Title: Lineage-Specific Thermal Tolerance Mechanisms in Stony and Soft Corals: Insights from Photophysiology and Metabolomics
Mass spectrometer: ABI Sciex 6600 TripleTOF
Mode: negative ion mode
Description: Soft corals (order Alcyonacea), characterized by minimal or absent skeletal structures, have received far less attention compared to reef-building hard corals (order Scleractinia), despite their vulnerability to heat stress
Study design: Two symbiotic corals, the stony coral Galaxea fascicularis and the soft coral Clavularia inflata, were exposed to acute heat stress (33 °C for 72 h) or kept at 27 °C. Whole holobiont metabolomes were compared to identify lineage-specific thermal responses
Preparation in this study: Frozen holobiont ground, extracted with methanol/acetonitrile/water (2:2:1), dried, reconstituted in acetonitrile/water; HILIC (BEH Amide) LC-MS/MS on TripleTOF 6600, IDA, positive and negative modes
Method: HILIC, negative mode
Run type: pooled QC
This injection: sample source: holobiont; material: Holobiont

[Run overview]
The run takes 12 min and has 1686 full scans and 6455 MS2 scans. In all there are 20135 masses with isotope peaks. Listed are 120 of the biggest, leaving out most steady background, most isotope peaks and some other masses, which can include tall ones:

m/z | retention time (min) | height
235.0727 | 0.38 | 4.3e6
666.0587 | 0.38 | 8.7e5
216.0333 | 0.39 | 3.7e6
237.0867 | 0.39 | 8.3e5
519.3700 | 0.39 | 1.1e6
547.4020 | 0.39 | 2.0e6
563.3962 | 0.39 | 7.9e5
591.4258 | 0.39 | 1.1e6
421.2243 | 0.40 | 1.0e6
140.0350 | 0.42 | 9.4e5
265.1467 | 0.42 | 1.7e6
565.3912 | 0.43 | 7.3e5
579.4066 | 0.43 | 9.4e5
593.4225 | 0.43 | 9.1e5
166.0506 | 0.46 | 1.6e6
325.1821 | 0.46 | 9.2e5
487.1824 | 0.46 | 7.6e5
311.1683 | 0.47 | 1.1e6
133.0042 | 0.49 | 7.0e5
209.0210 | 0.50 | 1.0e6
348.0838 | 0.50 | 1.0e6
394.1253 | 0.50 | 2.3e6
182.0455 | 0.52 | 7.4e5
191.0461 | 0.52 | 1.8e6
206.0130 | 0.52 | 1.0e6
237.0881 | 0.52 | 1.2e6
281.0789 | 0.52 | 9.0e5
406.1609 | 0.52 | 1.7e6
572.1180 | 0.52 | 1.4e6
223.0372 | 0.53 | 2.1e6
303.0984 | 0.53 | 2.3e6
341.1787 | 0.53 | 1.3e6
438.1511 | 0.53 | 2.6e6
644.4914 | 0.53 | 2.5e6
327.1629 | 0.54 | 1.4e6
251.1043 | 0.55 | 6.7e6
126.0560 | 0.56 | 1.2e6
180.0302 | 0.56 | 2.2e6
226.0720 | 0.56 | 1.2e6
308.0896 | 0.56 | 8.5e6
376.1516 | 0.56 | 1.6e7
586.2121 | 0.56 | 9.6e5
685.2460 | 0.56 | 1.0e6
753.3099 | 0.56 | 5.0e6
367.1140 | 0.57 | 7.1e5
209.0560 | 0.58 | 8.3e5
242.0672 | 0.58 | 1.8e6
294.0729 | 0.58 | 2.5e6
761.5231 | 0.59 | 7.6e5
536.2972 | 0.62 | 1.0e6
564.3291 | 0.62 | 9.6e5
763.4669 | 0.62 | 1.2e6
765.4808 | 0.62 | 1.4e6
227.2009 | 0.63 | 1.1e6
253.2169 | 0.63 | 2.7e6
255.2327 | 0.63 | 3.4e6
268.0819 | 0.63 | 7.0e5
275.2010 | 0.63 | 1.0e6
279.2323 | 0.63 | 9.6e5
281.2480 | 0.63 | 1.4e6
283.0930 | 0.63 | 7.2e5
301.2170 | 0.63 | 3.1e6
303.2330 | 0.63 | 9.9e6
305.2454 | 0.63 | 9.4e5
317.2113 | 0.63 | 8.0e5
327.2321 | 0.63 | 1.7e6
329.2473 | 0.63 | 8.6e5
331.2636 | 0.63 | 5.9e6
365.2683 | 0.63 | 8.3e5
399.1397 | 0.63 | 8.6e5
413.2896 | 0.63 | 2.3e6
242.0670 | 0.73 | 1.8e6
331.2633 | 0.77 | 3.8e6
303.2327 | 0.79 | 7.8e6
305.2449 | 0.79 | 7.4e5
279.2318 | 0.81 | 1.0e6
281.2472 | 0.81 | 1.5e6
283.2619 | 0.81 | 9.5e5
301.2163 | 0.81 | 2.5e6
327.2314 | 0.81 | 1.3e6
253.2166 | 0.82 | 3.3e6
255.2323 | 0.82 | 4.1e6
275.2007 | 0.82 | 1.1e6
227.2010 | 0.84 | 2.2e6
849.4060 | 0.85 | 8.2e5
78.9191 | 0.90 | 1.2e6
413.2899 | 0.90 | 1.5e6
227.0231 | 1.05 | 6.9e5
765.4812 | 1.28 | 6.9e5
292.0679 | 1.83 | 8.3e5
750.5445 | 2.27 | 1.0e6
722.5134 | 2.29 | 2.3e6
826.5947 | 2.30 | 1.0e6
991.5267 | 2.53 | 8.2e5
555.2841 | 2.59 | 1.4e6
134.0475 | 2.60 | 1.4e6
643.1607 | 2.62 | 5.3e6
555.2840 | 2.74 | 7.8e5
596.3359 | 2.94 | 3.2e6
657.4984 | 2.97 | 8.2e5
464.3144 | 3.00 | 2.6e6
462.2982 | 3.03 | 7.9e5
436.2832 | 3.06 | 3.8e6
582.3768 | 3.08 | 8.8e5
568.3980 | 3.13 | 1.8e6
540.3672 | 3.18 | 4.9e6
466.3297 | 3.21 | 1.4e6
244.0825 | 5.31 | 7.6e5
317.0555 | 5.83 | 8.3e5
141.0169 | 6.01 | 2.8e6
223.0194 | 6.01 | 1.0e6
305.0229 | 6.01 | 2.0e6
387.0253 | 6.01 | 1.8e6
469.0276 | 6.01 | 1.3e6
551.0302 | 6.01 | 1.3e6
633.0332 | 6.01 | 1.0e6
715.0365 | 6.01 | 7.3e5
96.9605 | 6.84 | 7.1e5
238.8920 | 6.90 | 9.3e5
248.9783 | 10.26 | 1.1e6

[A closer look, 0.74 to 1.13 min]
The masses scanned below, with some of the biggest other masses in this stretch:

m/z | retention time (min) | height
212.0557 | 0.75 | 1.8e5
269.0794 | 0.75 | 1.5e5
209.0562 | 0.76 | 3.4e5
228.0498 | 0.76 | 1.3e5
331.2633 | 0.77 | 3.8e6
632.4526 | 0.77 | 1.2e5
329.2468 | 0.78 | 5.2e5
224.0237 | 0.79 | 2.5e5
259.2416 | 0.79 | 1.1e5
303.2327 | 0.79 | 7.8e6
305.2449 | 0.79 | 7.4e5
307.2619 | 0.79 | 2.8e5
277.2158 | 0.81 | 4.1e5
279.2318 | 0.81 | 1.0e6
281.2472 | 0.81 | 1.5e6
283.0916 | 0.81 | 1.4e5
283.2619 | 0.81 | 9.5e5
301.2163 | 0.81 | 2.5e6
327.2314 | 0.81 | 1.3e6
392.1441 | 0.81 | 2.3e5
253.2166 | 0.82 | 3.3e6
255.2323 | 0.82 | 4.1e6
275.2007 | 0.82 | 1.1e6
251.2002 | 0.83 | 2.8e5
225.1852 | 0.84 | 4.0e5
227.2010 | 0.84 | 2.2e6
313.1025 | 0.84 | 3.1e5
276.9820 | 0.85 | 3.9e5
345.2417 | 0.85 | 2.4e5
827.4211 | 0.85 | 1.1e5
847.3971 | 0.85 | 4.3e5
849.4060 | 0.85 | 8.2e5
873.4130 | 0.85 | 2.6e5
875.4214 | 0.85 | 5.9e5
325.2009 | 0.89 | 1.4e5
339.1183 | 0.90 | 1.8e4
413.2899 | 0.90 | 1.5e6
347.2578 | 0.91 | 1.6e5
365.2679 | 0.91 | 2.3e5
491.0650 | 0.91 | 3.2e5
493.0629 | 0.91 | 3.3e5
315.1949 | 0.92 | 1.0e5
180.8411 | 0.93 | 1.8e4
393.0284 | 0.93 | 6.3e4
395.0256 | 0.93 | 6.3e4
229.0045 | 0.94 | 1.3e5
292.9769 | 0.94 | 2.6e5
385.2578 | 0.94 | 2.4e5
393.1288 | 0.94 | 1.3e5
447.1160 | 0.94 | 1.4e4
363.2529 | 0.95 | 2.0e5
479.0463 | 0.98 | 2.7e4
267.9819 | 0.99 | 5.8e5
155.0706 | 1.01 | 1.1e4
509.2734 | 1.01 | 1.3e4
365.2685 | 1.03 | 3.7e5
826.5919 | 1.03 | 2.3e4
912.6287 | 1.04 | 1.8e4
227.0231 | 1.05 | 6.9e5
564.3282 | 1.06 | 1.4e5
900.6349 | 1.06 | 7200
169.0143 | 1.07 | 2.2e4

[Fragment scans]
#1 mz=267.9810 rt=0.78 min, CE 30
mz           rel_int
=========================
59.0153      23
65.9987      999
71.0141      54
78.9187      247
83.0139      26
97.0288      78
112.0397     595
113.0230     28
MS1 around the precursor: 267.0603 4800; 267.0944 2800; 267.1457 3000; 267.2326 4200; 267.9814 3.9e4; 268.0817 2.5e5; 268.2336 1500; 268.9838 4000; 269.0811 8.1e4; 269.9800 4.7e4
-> Likely inorganic or metal-containing ion. This scan alone may not settle the call. Estimated probability 0.78. The spectrum may be mixed.

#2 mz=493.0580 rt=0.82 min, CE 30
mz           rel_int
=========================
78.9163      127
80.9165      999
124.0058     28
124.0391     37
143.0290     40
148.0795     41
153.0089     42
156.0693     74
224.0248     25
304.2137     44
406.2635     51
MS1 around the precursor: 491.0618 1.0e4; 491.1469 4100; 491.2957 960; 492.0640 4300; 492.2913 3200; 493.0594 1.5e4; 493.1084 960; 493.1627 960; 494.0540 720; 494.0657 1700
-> Likely inorganic or metal-containing ion. Estimated probability 0.80.

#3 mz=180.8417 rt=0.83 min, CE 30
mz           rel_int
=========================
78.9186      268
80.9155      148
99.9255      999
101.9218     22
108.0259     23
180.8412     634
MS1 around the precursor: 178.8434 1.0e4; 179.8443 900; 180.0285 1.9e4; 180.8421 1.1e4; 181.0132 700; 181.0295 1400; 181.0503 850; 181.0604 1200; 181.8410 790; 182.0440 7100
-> Likely inorganic or metal-containing ion. Estimated probability 0.80.

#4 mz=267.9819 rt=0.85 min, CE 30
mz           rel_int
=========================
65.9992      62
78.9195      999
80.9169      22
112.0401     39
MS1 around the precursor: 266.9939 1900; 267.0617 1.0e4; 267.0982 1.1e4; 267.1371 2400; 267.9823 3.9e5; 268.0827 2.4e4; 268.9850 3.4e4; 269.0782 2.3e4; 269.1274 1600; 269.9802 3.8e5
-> Likely inorganic or metal-containing ion. Estimated probability 0.80.

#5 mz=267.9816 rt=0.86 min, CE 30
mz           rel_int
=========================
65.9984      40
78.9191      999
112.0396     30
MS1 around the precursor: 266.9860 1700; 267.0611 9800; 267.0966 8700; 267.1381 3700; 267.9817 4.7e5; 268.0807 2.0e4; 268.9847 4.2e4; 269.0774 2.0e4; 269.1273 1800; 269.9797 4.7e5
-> Likely inorganic or metal-containing ion. Estimated probability 0.80.

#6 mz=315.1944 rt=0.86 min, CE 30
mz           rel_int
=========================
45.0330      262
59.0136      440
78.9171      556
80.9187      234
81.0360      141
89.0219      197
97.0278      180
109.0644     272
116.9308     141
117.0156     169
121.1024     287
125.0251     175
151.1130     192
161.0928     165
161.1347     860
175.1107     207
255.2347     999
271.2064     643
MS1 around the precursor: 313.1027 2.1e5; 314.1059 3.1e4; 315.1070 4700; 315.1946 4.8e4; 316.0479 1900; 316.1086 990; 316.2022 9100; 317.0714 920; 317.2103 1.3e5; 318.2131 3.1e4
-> Best ion formula, uncertain: C20H27O3-. Much of the strong signal is not assigned to this ion.

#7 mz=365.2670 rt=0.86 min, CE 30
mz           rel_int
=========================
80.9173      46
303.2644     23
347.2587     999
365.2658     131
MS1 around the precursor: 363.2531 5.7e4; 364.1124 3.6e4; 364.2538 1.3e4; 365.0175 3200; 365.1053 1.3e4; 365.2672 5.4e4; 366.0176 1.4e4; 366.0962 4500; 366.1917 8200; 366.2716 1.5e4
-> C22H37O4-; most likely C22H38O4 as [M-H]-. No structure assigned. Estimated probability 0.75.
Candidates for C22H38O4 [M-H]-, with the chance of each:
- CCCCC(C)(C)C=CCC1C(O)CC(=O)C1CCCCCCC(=O)O: 0.12
- 8,13-dimethylicosa-8,12-dienedioic acid, CC(=CCCC=C(C)CCCCCCC(=O)O)CCCCCCC(=O)O: 0.05
- other: 0.83
Fragment ions:
- m/z 347.2587 C22H35O3-
- m/z 365.2658 C22H37O4- precursor

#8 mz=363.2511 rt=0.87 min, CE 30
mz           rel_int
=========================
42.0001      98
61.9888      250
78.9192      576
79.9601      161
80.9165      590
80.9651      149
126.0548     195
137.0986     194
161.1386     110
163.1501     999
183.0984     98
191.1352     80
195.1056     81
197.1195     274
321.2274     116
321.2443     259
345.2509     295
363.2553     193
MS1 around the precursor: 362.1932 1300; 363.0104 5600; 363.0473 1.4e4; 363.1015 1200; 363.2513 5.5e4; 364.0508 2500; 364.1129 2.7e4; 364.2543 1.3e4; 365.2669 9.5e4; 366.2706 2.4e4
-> Ion formula C22H35O4-; adduct and structure open. This scan alone may not settle the call. Much of the strong signal is not assigned to this ion.

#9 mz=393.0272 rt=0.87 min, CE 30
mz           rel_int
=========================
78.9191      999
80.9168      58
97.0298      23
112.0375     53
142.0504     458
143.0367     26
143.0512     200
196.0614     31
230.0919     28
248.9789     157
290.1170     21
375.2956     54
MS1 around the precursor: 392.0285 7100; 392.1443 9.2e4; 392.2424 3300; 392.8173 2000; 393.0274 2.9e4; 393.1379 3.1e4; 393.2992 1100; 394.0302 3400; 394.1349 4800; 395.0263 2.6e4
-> Likely magnesium adduct ion: MgC13H14O11Na-. Estimated probability 0.50. The spectrum may be mixed.

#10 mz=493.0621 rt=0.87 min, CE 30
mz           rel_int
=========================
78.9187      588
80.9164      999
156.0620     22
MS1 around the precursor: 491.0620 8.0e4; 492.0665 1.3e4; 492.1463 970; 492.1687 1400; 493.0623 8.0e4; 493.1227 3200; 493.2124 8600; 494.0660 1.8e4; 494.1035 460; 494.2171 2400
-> Likely inorganic or metal-containing ion. Estimated probability 0.80.

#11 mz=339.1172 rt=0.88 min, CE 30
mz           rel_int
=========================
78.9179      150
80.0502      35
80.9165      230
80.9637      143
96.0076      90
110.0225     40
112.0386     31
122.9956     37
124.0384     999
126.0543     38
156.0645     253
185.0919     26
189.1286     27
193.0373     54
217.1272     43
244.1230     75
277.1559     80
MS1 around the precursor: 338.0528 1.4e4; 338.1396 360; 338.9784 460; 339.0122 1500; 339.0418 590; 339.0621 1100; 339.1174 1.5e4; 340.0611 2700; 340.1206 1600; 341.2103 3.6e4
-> Best ion formula, uncertain: C15H19N2O7-. Estimated probability 0.51.

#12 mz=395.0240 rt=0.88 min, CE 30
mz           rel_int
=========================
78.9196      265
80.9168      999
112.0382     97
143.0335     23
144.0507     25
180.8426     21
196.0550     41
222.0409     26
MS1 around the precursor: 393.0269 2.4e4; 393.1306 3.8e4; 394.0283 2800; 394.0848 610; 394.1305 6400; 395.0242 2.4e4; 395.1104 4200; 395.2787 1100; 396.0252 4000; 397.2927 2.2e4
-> Likely inorganic or metal-containing ion. Estimated probability 0.80.

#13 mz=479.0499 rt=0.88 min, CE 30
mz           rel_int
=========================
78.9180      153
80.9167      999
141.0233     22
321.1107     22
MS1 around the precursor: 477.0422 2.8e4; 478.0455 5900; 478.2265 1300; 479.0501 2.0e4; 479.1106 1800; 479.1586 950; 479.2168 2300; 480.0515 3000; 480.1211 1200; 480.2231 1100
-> Likely inorganic or metal-containing ion. This scan alone may not settle the call. Estimated probability 0.78.

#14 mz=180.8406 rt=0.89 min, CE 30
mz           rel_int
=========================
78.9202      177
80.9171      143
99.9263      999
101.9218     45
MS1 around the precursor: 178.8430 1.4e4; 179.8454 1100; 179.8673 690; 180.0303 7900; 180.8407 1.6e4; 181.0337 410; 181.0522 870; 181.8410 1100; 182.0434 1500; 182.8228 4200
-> Likely inorganic or metal-containing ion. Estimated probability 0.80.

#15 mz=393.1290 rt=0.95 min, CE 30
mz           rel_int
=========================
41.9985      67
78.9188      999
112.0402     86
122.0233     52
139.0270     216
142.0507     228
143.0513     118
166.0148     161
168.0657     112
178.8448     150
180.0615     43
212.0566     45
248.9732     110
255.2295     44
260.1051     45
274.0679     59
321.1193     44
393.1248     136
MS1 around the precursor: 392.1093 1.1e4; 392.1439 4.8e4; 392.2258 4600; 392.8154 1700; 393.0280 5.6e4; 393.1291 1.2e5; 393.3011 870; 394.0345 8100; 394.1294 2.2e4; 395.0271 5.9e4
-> Likely metal adduct ion. Estimated probability 0.66.

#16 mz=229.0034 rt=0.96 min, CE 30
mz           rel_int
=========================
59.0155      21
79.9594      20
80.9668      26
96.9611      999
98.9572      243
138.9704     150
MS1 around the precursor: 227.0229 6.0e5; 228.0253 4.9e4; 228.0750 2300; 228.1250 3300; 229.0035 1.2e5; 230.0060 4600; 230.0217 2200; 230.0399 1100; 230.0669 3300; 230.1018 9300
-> C5H9O8S-; most likely C5H10O8S as [M-H]-. No structure assigned. Estimated probability 0.99.
Candidates for C5H10O8S [M-H]-, with the chance of each:
- O=S(=O)(O)OCC1OC(O)C(O)C1O: 0.29
- O=C(CO)C(O)C(O)COS(=O)(=O)O (in silico): 0.08
- O=S(=O)(O)OC1OC(CO)C(O)C1O: 0.04
- other: 0.59
Fragment ions:
- m/z 96.9611 HO4S-
- m/z 138.9704 C2H3O5S-

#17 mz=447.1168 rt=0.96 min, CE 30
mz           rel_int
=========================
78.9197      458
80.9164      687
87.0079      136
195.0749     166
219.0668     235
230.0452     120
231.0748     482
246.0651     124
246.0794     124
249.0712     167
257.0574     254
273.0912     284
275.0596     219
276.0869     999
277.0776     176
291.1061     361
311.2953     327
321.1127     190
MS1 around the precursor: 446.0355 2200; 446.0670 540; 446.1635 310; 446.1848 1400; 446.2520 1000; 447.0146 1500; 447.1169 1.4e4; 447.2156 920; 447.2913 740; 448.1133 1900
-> Fragments with one fitting formula: 87.0079 C3H3O3-.

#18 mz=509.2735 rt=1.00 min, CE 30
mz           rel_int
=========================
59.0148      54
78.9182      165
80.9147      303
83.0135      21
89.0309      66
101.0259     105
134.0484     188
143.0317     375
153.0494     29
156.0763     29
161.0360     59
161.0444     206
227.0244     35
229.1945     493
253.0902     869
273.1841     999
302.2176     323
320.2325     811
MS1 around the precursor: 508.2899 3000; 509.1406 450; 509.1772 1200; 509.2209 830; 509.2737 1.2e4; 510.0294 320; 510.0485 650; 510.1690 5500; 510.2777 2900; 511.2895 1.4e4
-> Best ion formula, uncertain: C27H41O9-. This scan alone may not settle the call.

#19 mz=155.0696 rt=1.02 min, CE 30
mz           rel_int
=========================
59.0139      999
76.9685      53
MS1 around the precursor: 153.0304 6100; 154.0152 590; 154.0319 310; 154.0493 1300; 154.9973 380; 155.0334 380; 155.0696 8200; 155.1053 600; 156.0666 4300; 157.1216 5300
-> Ion formula C8H11O3-; adduct and structure open. Possibly formed in the source. Estimated probability 0.98.
Fragment ions:
- m/z 59.0139 C2H3O2-

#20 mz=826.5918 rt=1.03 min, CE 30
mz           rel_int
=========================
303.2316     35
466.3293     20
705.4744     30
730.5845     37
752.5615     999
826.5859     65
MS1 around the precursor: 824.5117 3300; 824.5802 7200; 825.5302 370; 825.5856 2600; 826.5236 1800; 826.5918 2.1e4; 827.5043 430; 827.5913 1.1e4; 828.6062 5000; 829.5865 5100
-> Ion formula C46H85NO9P-; adduct and structure open. Estimated probability 0.98.

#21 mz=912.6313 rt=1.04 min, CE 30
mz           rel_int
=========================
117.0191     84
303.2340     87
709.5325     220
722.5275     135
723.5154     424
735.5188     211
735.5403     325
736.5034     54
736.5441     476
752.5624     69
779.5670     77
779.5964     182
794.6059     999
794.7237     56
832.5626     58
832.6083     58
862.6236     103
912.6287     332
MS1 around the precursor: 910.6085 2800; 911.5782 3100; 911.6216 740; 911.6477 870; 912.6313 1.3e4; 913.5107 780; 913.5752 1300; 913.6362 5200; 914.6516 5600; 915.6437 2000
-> Best ion formula, uncertain: C50H91NO11P-. Another ion of the same compound would help confirm this. Estimated probability 0.72.
Fragment ions:
- m/z 117.0191 C4H5O4-
- m/z 303.2340 C20H31O2-
- m/z 723.5154 C38H76O10P-
- m/z 735.5188 C39H76O10P-
- m/z 736.5441 C39H79NO9P-
- m/z 779.5964 C46H84O7P-
- m/z 794.6059 C46H85NO7P-
- m/z 832.6083 C45H87NO10P-
- m/z 862.6236 C46H89NO11P-
- m/z 912.6287 C50H91NO11P- precursor

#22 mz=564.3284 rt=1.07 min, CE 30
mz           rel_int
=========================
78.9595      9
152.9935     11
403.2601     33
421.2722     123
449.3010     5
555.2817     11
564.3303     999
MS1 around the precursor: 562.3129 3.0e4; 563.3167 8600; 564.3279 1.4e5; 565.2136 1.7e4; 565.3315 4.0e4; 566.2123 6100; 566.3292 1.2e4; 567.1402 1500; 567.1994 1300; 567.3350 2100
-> C27H51NO9P-; most likely C27H52NO9P as [M-H]-. No structure assigned. Estimated probability 0.97.
Fragment ions:
- m/z 78.9595 O3P-
- m/z 403.2601 C21H40O5P-
- m/z 421.2722 C21H42O6P-
- m/z 449.3010 C23H46O6P-
- m/z 564.3303 C27H51NO9P- precursor

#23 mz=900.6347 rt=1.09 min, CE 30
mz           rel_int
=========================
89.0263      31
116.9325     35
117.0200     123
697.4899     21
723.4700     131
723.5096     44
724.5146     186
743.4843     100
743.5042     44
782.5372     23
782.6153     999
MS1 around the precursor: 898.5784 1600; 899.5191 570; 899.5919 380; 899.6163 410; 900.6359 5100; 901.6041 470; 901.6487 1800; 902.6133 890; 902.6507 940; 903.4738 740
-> Best ion formula, uncertain: C49H91NO11P-. Another ion of the same compound would help confirm this.

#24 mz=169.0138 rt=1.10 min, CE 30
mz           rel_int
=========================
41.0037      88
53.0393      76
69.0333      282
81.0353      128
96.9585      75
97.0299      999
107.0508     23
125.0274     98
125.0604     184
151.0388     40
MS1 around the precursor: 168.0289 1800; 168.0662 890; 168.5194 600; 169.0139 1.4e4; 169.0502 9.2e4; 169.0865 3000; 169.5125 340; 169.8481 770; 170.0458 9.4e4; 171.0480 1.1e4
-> C7H5O5-; most likely C7H6O5 as [M-H]-. No structure assigned. Estimated probability 0.97.
Fragment ions:
- m/z 41.0037 C2HO-
- m/z 53.0393 C4H5-
- m/z 69.0333 C4H5O-
- m/z 81.0353 C5H5O-
- m/z 97.0299 C5H5O2-

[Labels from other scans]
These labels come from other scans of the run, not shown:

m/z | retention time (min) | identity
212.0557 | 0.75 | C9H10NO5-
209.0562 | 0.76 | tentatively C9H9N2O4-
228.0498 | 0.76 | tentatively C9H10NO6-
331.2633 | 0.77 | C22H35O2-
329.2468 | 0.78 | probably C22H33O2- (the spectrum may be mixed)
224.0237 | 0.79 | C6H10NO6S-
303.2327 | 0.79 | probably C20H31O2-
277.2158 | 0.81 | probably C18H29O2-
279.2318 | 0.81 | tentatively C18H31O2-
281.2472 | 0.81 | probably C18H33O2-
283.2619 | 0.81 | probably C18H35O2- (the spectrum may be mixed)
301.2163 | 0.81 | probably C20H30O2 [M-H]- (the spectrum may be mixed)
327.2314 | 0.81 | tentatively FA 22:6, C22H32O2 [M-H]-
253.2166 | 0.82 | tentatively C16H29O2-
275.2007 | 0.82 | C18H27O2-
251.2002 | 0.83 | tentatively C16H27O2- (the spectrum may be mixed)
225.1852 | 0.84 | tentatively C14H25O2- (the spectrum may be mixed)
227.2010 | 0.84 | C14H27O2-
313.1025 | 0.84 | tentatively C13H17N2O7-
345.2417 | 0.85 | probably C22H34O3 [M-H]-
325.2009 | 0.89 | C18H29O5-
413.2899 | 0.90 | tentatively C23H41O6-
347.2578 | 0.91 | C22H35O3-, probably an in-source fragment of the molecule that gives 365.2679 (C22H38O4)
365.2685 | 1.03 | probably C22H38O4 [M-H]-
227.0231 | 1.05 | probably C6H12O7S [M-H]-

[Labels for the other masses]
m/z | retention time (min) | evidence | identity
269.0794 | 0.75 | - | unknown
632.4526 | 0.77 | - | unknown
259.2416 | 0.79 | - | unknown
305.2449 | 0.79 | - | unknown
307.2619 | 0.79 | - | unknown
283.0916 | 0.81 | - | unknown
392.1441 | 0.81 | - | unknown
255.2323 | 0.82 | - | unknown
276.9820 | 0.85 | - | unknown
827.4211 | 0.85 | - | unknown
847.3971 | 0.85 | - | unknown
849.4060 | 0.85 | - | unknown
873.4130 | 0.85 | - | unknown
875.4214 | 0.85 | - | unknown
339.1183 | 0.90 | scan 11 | tentatively C15H19N2O7-
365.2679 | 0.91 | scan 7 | probably C22H38O4 [M-H]-
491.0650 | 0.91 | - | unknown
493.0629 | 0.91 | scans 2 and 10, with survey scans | probably an isotope peak of 491.0650
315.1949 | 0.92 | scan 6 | tentatively C20H27O3- (the spectrum may be mixed)
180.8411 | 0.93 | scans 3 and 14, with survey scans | probably an isotope peak of 178.8431
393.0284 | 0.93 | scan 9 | probably a magnesium adduct ion
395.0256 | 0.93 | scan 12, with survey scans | probably an isotope peak of 393.0284
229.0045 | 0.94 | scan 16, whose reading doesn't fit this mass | unknown
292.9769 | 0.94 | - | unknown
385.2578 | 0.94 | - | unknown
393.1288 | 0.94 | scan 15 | probably a metal adduct ion
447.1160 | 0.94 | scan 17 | unknown
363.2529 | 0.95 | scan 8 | probably C22H35O4- (the spectrum may be mixed)
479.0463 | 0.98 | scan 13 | probably an inorganic or metal-containing ion
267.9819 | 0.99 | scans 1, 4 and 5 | probably an inorganic or metal-containing ion
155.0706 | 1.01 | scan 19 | C8H11O3-
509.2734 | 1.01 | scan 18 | tentatively C27H41O9-
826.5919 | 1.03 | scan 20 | C46H85NO9P-
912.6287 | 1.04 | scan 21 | tentatively C50H91NO11P-
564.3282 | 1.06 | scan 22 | probably C27H52NO9P [M-H]-
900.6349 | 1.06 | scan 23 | tentatively C49H91NO11P-
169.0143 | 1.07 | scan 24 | probably C7H6O5 [M-H]-

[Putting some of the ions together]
- At 0.91 min, 2 masses probably come from one molecule, C22H38O4: 365.2679 [M-H]- and 347.2578 fragment.